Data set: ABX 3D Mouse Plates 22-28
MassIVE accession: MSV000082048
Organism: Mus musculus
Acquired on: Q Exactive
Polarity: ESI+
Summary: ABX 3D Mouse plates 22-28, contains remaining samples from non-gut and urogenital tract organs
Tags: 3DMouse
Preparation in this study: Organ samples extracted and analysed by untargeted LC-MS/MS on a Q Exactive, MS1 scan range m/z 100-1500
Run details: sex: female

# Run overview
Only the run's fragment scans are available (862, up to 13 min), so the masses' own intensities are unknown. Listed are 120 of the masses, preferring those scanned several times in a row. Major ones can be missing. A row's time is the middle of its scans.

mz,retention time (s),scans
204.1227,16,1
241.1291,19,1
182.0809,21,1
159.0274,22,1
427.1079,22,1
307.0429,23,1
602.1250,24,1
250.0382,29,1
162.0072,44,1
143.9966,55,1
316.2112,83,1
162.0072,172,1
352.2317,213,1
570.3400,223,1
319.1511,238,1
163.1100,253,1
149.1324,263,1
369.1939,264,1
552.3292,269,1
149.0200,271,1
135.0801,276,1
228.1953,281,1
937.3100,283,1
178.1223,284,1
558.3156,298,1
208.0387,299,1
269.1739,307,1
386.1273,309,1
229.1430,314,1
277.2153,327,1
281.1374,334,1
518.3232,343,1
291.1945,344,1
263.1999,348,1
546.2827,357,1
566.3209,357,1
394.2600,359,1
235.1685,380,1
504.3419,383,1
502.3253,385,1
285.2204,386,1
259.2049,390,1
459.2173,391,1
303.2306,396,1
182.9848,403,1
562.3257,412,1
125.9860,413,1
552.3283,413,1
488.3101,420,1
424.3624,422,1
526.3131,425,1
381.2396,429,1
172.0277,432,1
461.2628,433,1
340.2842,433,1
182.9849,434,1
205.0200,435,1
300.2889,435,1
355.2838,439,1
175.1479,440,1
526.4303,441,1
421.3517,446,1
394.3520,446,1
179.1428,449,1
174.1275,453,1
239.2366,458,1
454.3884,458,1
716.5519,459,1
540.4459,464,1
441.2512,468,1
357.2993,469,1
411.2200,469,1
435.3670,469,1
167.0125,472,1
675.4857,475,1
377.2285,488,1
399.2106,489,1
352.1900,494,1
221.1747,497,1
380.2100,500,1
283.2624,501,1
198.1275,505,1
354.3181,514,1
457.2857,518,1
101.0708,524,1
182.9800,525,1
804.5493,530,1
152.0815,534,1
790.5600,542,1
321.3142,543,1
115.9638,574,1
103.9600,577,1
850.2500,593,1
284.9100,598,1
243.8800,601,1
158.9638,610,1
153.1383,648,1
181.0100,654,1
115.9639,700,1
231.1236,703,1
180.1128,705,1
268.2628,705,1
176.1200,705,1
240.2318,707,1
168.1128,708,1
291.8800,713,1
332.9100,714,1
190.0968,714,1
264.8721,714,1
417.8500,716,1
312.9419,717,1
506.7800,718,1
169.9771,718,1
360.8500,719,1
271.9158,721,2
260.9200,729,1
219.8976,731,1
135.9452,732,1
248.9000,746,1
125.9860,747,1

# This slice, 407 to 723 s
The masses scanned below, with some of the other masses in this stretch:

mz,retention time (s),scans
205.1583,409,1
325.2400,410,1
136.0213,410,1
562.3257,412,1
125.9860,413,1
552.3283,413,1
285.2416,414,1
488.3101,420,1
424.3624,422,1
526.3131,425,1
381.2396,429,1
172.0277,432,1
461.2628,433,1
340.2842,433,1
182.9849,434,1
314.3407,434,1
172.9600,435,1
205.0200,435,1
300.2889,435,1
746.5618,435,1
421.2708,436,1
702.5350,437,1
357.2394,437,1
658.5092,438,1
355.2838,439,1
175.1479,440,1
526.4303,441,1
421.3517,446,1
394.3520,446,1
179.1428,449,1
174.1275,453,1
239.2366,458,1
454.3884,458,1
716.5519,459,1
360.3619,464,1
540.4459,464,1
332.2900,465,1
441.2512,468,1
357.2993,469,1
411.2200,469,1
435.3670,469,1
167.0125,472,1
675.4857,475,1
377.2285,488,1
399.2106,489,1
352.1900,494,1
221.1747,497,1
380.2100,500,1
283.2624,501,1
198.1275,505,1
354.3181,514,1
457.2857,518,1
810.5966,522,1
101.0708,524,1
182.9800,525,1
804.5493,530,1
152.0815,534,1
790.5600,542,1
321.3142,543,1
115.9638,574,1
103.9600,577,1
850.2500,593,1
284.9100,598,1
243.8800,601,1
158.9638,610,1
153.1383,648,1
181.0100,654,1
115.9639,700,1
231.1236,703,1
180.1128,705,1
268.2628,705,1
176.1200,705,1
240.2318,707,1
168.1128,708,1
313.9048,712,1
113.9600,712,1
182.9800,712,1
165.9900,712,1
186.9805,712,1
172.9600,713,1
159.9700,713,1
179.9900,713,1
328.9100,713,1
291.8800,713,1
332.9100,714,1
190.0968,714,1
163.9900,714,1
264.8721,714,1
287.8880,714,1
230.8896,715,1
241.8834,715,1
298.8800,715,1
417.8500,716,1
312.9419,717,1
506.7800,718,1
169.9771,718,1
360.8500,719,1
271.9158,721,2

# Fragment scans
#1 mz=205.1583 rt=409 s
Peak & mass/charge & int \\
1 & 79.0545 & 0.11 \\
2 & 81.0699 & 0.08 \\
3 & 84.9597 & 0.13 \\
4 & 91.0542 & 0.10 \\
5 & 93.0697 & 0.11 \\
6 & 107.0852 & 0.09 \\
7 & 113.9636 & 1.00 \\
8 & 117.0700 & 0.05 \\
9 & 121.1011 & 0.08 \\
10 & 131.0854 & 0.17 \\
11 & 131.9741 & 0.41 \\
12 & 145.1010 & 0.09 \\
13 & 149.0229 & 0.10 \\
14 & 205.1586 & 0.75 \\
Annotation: The ion is C14H21O+. Some main peaks are unassigned, so the spectrum may be mixed.

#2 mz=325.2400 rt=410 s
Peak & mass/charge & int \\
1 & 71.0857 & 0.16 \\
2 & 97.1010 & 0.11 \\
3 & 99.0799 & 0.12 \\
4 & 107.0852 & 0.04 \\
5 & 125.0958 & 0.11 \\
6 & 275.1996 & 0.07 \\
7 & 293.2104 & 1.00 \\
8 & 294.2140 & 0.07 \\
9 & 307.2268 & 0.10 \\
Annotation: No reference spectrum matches. Formula: undetermined. By mass alone: 125.0958 C8H13O+, 97.1010 C7H13+, 71.0857 C5H11+.

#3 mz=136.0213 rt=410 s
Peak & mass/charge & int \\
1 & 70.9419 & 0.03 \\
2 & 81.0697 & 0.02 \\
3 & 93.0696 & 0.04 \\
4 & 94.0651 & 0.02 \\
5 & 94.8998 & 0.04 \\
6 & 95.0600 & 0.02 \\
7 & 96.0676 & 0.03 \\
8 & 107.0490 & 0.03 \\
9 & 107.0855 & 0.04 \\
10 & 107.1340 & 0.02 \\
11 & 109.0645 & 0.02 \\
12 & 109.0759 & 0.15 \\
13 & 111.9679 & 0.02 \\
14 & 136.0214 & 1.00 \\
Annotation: Likely inorganic or metal-containing ion. This scan alone may not settle the call.

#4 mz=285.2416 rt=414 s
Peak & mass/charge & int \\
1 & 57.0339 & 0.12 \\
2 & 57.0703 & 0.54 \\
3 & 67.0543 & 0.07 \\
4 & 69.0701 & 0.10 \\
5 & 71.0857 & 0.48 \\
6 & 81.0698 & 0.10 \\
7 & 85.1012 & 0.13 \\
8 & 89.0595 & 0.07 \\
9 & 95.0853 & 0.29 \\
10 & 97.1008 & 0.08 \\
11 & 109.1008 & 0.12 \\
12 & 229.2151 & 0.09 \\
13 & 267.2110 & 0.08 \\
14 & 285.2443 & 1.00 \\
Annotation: Lipid MG 14:0 (C17H34O4, [M+H-H2O]+), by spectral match. The spectrum gives chain length, not branching or attachment site.
Annotated peaks: 57.0339 C3H5O+; 57.0703 C4H9+; 67.0543 C5H7+; 69.0701 C5H9+; 71.0857 C5H11+; 81.0698 C6H9+; 85.1012 C6H13+; 95.0853 C7H11+ (loss of C10H22O3); 97.1008 C7H13+ (loss of C10H20O3); 109.1008 C8H13+ (loss of C9H20O3); 229.2151 C14H29O2+ (loss of C3H4O); 285.2443 C17H33O3+ precursor

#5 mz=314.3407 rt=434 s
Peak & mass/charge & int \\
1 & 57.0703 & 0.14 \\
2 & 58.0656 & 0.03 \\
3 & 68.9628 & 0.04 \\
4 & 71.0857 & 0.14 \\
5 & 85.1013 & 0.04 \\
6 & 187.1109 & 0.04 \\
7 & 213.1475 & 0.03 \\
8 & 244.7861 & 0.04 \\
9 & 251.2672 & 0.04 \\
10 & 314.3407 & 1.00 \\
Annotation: Best ion formula, uncertain: C20H44NO+.
Annotated peaks: 57.0703 C4H9+; 58.0656 C3H8N+; 71.0857 C5H11+; 85.1013 C6H13+; 314.3407 C20H44NO+ precursor

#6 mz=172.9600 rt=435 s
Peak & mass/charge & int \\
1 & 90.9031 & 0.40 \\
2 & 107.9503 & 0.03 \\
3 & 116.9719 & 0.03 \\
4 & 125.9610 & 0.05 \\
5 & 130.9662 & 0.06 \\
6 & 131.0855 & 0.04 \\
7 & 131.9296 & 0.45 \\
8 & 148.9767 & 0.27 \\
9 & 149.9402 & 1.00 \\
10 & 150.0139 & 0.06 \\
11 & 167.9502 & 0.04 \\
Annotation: Likely inorganic or metal-containing ion.

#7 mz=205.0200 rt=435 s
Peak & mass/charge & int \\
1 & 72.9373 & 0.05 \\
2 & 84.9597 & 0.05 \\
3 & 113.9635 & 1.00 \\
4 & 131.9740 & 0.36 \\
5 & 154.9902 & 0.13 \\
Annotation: Likely inorganic or metal-containing ion.

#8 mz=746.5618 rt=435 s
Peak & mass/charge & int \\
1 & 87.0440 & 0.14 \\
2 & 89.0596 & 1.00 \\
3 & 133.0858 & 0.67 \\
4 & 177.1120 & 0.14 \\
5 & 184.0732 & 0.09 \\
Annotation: Ion C37H80NO13+, likely [M+NH4]+ of C37H76O13; structure open. Class: Organooxygen compounds.
Annotated peaks: 87.0440 C4H7O2+; 89.0596 C4H9O2+; 133.0858 C6H13O3+; 177.1120 C8H17O4+
Chance of each structure for C37H76O13 [M+NH4]+: CCCCCCCCCCCCCOCCOCCOCCOCCOCCOCCOCCOCCOCCOCCOCCOCCO, p=46%; CC(C)CCCCCCCCCCOCCOCCOCCOCCOCCOCCOCCOCCOCCOCCOCCOCCO, p=4%; something else, p=50%

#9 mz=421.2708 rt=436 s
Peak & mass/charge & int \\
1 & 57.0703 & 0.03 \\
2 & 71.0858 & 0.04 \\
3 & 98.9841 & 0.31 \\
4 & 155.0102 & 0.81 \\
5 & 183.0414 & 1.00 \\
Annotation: Best ion formula, uncertain: C21H42O6P+.
Annotated peaks: 71.0858 C5H11+; 98.9841 H4O4P+; 155.0102 C3H8O5P+; 183.0414 C5H12O5P+

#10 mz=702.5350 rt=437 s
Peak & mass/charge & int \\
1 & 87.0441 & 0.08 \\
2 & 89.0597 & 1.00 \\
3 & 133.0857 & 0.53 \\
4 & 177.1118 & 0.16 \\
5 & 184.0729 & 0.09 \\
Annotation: Best ion formula, uncertain: C35H76NO12+.
Annotated peaks: 87.0441 C4H7O2+; 89.0597 C4H9O2+; 133.0857 C6H13O3+; 177.1118 C8H17O4+
Chance of each structure for C35H72O12 [M+NH4]+: CCCCCCCCCCCCCOCCOCCOCCOCCOCCOCCOCCOCCOCCOCCOCCO, p=41%; something else, p=59%

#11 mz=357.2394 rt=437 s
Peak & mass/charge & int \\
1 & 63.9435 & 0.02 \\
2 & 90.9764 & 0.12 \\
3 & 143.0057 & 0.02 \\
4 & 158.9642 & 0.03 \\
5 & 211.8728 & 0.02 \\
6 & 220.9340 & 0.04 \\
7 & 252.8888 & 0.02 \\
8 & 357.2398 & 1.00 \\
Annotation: Best ion formula, uncertain: C21H34NaO3+. This ion alone may not settle the call.

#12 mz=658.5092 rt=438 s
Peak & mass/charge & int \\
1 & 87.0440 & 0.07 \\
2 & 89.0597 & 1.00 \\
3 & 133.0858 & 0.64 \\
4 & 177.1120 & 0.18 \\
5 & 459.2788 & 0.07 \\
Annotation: Ion C33H72NO11+, likely [M+NH4]+ of C33H68O11; structure open.
Annotated peaks: 87.0440 C4H7O2+; 89.0597 C4H9O2+; 133.0858 C6H13O3+; 177.1120 C8H17O4+; 459.2788 C20H43O11+ (loss of C13H29N)
Chance of each structure for C33H68O11 [M+NH4]+: C13-Alcohol-10-ethoxylate, CCCCCCCCCCCCCOCCOCCOCCOCCOCCOCCOCCOCCOCCOCCO, p=23%; CCCCCCCCCCCC(C)OCCOCCOCCOCCOCCOCCOCCOCCOCCOCCO, p=20%; CC(C)CCCCCCCCCCOCCOCCOCCOCCOCCOCCOCCOCCOCCOCCO, p=5%; something else, p=52%

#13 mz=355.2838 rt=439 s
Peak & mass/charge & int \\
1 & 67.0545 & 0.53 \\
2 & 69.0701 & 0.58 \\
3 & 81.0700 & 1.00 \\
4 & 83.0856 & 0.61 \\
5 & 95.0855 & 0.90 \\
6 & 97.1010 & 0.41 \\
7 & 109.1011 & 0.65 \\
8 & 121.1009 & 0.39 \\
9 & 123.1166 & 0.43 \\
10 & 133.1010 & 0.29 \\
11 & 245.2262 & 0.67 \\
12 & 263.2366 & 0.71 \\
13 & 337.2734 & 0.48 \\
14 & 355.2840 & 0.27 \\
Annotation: Ion C21H39O4+, likely [M+H]+ of C21H38O4; structure open.
Annotated peaks: 67.0545 C5H7+; 69.0701 C5H9+; 81.0700 C6H9+; 83.0856 C6H11+; 95.0855 C7H11+; 97.1010 C7H13+; 109.1011 C8H13+; 121.1009 C9H13+; 123.1166 C9H15+; 133.1010 C10H13+; 245.2262 C18H29+; 263.2366 C18H31O+ (loss of C3H8O3); 337.2734 C21H37O3+ (loss of H2O); 355.2840 C21H39O4+ precursor

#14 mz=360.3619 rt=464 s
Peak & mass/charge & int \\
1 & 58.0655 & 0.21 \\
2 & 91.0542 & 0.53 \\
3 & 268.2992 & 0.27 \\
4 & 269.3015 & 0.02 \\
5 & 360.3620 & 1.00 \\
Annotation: The ion is C25H46N+. Class: Benzene and substituted derivatives.
Annotated peaks: 58.0655 C3H8N+; 91.0542 C7H7+; 268.2992 C18H38N+ (loss of C7H8); 360.3620 C25H46N+ precursor

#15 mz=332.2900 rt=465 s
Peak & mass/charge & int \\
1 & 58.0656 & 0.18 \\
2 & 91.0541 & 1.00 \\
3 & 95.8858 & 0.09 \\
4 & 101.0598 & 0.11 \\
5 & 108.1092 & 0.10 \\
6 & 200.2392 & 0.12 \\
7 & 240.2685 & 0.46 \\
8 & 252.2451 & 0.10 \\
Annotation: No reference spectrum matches. Ranked ion formulas (unconfirmed): C17H38N3O3+ 0.17. By mass alone: 101.0598 C5H9O2+, 91.0541 C7H7+, 58.0656 C3H8N+.

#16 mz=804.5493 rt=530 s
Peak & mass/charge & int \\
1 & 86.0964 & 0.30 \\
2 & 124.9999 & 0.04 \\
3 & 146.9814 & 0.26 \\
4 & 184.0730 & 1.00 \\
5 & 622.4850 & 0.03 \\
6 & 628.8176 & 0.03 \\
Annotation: [M+H]+ of PC 38:7, C46H78NO8P.
Annotated peaks: 86.0964 C5H12N+; 184.0730 C5H15NO4P+

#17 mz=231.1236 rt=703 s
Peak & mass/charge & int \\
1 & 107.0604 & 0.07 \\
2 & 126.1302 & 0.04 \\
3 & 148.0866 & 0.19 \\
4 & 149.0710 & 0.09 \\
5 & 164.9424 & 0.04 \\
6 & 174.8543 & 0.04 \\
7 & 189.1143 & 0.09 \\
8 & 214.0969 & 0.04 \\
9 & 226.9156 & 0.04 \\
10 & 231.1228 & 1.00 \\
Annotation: Ion C12H15N4O+, likely [M+H]+ of C12H14N4O; structure open.
Annotated peaks: 107.0604 C6H7N2+ (loss of C6H8N2O); 148.0866 C8H10N3+ (loss of C4H5NO); 149.0710 C8H9N2O+ (loss of C4H6N2); 214.0969 C12H12N3O+ (loss of NH3); 231.1228 C12H15N4O+ precursor

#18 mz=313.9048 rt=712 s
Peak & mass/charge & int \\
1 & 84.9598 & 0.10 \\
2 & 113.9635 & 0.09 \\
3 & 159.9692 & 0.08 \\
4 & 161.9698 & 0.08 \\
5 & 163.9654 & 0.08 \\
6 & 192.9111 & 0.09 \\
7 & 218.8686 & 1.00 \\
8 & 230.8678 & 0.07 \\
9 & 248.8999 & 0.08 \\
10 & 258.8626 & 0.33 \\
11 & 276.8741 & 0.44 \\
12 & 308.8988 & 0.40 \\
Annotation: Likely inorganic or metal-containing ion.

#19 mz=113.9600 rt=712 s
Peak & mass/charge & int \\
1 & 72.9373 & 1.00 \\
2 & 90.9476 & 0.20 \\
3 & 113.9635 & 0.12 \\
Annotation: Likely inorganic or metal-containing ion.

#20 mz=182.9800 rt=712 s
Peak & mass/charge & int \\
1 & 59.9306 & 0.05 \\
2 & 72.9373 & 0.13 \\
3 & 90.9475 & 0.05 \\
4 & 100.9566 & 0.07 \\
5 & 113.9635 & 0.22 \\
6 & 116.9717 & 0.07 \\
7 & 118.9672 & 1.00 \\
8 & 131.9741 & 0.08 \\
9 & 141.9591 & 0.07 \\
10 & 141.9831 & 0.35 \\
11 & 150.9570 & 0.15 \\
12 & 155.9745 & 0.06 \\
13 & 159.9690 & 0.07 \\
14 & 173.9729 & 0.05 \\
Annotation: Likely inorganic or metal-containing ion.

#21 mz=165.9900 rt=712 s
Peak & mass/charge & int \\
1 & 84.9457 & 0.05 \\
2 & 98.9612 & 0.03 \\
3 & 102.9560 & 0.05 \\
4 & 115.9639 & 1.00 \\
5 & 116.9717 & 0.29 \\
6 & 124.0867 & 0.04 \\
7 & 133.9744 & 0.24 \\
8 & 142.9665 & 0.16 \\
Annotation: Likely inorganic or metal-containing ion.

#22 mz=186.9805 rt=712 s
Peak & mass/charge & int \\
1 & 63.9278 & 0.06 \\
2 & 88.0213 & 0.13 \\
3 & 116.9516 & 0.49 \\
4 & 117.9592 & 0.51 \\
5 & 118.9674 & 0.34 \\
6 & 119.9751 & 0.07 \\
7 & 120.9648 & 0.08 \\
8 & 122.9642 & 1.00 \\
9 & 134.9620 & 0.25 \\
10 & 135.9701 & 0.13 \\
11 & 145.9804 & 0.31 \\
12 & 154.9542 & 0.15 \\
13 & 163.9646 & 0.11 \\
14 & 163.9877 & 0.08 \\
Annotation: Likely inorganic or metal-containing ion.

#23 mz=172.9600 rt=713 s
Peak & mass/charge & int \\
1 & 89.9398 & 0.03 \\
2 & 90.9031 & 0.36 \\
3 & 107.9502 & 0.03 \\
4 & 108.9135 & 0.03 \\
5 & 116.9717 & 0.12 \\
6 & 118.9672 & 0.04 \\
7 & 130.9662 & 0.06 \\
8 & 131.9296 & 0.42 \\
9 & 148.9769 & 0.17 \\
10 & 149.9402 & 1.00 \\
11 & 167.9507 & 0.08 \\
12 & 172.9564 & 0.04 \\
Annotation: Likely inorganic or metal-containing ion.

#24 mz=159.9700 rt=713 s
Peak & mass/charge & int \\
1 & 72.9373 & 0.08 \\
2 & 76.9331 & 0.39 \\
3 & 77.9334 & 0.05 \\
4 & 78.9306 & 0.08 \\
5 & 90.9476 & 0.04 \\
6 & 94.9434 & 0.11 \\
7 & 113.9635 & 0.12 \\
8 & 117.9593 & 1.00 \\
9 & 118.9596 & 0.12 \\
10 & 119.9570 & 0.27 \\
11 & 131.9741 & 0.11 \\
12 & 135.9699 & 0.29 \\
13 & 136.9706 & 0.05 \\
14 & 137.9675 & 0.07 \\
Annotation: Likely inorganic or metal-containing ion.

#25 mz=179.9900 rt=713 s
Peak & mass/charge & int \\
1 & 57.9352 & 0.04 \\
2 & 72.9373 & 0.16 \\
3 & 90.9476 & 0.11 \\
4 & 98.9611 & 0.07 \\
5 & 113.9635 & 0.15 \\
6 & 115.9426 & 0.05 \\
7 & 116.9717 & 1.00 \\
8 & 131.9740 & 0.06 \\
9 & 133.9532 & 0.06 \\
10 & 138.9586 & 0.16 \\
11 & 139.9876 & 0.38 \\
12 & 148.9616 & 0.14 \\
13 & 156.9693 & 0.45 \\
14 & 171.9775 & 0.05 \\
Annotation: Likely inorganic or metal-containing ion.

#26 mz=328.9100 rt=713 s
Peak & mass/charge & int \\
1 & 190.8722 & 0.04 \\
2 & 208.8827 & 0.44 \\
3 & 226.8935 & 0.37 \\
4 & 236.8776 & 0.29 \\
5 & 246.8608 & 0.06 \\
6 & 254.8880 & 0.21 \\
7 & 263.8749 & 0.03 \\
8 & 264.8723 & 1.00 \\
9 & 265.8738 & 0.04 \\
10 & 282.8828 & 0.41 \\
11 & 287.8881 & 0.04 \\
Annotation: Likely inorganic or metal-containing ion.

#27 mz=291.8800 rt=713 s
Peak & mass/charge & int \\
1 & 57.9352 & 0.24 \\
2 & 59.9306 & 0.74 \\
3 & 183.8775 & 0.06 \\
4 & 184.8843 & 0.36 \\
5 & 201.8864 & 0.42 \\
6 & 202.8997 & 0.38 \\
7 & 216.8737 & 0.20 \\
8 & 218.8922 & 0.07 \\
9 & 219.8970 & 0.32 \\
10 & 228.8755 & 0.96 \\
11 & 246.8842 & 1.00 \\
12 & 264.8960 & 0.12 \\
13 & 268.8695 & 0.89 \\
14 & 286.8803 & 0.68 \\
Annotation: Likely inorganic or metal-containing ion.

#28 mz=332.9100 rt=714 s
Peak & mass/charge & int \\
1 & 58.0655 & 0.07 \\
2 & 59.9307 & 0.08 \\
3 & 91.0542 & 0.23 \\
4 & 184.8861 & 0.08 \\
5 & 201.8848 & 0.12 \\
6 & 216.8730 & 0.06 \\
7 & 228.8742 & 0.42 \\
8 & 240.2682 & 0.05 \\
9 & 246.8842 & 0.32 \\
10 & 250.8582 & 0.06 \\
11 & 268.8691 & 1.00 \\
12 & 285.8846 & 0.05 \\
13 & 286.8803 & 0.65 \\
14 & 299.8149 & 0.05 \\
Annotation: Likely inorganic or metal-containing ion.

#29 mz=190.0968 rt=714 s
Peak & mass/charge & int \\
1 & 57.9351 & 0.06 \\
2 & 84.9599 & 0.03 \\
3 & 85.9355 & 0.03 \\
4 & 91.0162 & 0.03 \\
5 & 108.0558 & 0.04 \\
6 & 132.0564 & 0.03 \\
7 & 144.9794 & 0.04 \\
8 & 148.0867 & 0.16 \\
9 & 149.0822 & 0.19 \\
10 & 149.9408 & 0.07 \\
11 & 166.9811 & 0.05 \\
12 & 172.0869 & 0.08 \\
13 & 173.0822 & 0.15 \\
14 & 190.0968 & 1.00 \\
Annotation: Best ion formula, uncertain: C10H12N3O+.

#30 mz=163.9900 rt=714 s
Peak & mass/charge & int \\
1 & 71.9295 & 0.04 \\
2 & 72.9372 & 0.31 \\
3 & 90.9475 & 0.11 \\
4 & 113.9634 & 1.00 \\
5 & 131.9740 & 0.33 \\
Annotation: Likely inorganic or metal-containing ion.

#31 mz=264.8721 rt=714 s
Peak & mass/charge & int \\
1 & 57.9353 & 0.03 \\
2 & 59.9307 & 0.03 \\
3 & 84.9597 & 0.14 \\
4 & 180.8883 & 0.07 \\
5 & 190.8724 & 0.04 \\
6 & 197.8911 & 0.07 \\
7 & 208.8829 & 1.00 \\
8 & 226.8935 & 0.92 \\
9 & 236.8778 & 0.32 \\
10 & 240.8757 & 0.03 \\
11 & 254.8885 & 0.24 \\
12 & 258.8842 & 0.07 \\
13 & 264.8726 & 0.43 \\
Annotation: Likely inorganic or metal-containing ion.

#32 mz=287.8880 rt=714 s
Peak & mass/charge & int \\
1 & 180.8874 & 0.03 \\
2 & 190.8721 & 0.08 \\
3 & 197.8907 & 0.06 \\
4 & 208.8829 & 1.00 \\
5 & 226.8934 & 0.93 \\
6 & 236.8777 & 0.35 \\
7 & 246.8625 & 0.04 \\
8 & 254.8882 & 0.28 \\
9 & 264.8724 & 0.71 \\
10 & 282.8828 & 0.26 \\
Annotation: Likely inorganic or metal-containing ion.

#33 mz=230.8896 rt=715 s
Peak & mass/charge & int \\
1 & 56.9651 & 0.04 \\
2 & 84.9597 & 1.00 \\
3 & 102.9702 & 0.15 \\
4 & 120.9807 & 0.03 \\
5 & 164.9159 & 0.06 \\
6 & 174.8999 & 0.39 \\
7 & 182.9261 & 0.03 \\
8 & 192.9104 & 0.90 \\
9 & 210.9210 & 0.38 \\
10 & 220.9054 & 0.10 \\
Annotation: Likely inorganic or metal-containing ion.

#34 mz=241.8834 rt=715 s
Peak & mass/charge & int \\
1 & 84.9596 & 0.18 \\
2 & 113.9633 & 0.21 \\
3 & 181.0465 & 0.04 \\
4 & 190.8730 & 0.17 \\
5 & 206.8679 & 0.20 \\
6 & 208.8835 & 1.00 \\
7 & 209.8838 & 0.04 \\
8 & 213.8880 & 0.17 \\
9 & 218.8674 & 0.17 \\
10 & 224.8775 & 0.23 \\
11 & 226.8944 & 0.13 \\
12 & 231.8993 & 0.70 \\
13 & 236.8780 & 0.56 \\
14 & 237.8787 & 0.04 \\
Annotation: Likely inorganic or metal-containing ion.

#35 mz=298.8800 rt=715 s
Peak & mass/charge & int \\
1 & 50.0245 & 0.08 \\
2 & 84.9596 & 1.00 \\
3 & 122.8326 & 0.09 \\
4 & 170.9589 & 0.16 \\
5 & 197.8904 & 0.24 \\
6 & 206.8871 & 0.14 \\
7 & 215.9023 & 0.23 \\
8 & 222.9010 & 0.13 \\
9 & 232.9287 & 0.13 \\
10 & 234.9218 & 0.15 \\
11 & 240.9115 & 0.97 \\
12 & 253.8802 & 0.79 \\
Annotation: Likely inorganic or metal-containing ion.

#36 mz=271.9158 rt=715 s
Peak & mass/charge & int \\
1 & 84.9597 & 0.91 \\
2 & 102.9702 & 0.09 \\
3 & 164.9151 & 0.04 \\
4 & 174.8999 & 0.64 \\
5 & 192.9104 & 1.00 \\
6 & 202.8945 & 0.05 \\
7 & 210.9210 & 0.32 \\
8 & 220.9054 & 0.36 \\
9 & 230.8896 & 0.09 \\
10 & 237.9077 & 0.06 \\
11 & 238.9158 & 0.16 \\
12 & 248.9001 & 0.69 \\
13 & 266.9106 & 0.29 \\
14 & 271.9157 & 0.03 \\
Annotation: Likely inorganic or metal-containing ion.

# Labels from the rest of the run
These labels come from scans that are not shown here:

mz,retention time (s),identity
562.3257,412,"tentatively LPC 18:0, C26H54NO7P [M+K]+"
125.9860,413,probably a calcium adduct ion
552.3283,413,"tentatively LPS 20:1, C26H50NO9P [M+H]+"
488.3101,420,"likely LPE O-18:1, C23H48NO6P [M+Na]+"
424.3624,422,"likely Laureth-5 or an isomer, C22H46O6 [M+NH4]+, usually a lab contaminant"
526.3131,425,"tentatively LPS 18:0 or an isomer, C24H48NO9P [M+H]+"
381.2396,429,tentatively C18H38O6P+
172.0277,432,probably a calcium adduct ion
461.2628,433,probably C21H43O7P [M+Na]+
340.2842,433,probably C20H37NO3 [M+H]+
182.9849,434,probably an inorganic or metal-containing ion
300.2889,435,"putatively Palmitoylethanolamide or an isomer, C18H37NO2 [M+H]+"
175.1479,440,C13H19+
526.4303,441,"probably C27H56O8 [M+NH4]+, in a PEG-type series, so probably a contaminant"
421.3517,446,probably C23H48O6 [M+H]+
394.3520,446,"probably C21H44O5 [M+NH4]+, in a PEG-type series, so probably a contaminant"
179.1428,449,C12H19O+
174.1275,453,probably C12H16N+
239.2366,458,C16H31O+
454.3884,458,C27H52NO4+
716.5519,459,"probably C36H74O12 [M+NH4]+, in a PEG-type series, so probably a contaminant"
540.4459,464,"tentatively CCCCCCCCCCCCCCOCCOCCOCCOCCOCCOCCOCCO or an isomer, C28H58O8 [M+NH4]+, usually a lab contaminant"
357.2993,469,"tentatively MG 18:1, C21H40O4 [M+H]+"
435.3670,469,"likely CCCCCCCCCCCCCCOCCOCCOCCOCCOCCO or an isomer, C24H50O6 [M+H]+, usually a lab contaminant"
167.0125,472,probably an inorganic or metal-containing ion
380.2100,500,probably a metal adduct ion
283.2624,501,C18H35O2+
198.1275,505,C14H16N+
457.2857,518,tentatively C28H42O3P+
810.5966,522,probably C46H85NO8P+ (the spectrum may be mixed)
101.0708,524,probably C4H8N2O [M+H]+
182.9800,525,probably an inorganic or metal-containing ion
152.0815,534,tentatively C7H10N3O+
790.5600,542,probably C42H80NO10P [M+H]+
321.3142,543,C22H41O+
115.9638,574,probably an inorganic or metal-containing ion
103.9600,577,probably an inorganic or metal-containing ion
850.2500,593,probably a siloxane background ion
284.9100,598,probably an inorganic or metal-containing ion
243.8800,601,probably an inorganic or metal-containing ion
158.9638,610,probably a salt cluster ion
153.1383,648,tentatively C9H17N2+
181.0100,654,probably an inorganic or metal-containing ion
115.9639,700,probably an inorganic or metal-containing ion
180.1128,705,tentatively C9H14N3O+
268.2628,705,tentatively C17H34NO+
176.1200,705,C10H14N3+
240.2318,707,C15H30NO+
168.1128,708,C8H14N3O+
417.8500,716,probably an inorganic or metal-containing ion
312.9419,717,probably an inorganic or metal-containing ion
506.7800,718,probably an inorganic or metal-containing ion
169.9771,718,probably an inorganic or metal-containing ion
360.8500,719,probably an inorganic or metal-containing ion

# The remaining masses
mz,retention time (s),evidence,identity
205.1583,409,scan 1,probably C14H21O+ (the spectrum may be mixed)
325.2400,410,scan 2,unknown
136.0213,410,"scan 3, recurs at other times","probably an inorganic or metal-containing ion (perhaps background, or a peak's tail)"
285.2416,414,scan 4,"putatively MG 14:0, C17H34O4 [M+H-H2O]+"
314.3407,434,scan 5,tentatively C20H44NO+
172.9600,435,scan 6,probably an inorganic or metal-containing ion
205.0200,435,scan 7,probably an inorganic or metal-containing ion
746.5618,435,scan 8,probably C37H76O13 [M+NH4]+
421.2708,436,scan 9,tentatively C21H42O6P+
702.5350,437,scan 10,tentatively C35H76NO12+
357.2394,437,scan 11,tentatively C21H34NaO3+
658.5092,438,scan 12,probably C33H68O11 [M+NH4]+
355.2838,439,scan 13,probably C21H38O4 [M+H]+
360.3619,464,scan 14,C25H46N+
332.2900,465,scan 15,unknown
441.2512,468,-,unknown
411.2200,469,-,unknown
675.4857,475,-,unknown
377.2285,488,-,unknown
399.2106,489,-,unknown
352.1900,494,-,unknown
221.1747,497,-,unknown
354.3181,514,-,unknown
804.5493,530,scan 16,"PC 38:7, C46H78NO8P [M+H]+"
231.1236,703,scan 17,probably C12H14N4O [M+H]+
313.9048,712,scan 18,probably an inorganic or metal-containing ion
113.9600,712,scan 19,probably an inorganic or metal-containing ion
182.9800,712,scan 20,probably an inorganic or metal-containing ion
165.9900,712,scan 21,probably an inorganic or metal-containing ion
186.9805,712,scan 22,probably an inorganic or metal-containing ion
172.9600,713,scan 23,probably an inorganic or metal-containing ion
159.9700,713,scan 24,probably an inorganic or metal-containing ion
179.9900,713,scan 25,probably an inorganic or metal-containing ion
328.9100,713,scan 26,probably an inorganic or metal-containing ion
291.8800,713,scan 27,probably an inorganic or metal-containing ion
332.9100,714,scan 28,probably an inorganic or metal-containing ion
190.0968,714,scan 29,tentatively C10H12N3O+
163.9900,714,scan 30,probably an inorganic or metal-containing ion
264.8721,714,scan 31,probably an inorganic or metal-containing ion
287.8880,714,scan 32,probably an inorganic or metal-containing ion
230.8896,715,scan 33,probably an inorganic or metal-containing ion
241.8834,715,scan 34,probably an inorganic or metal-containing ion
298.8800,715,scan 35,probably an inorganic or metal-containing ion
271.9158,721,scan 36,probably an inorganic or metal-containing ion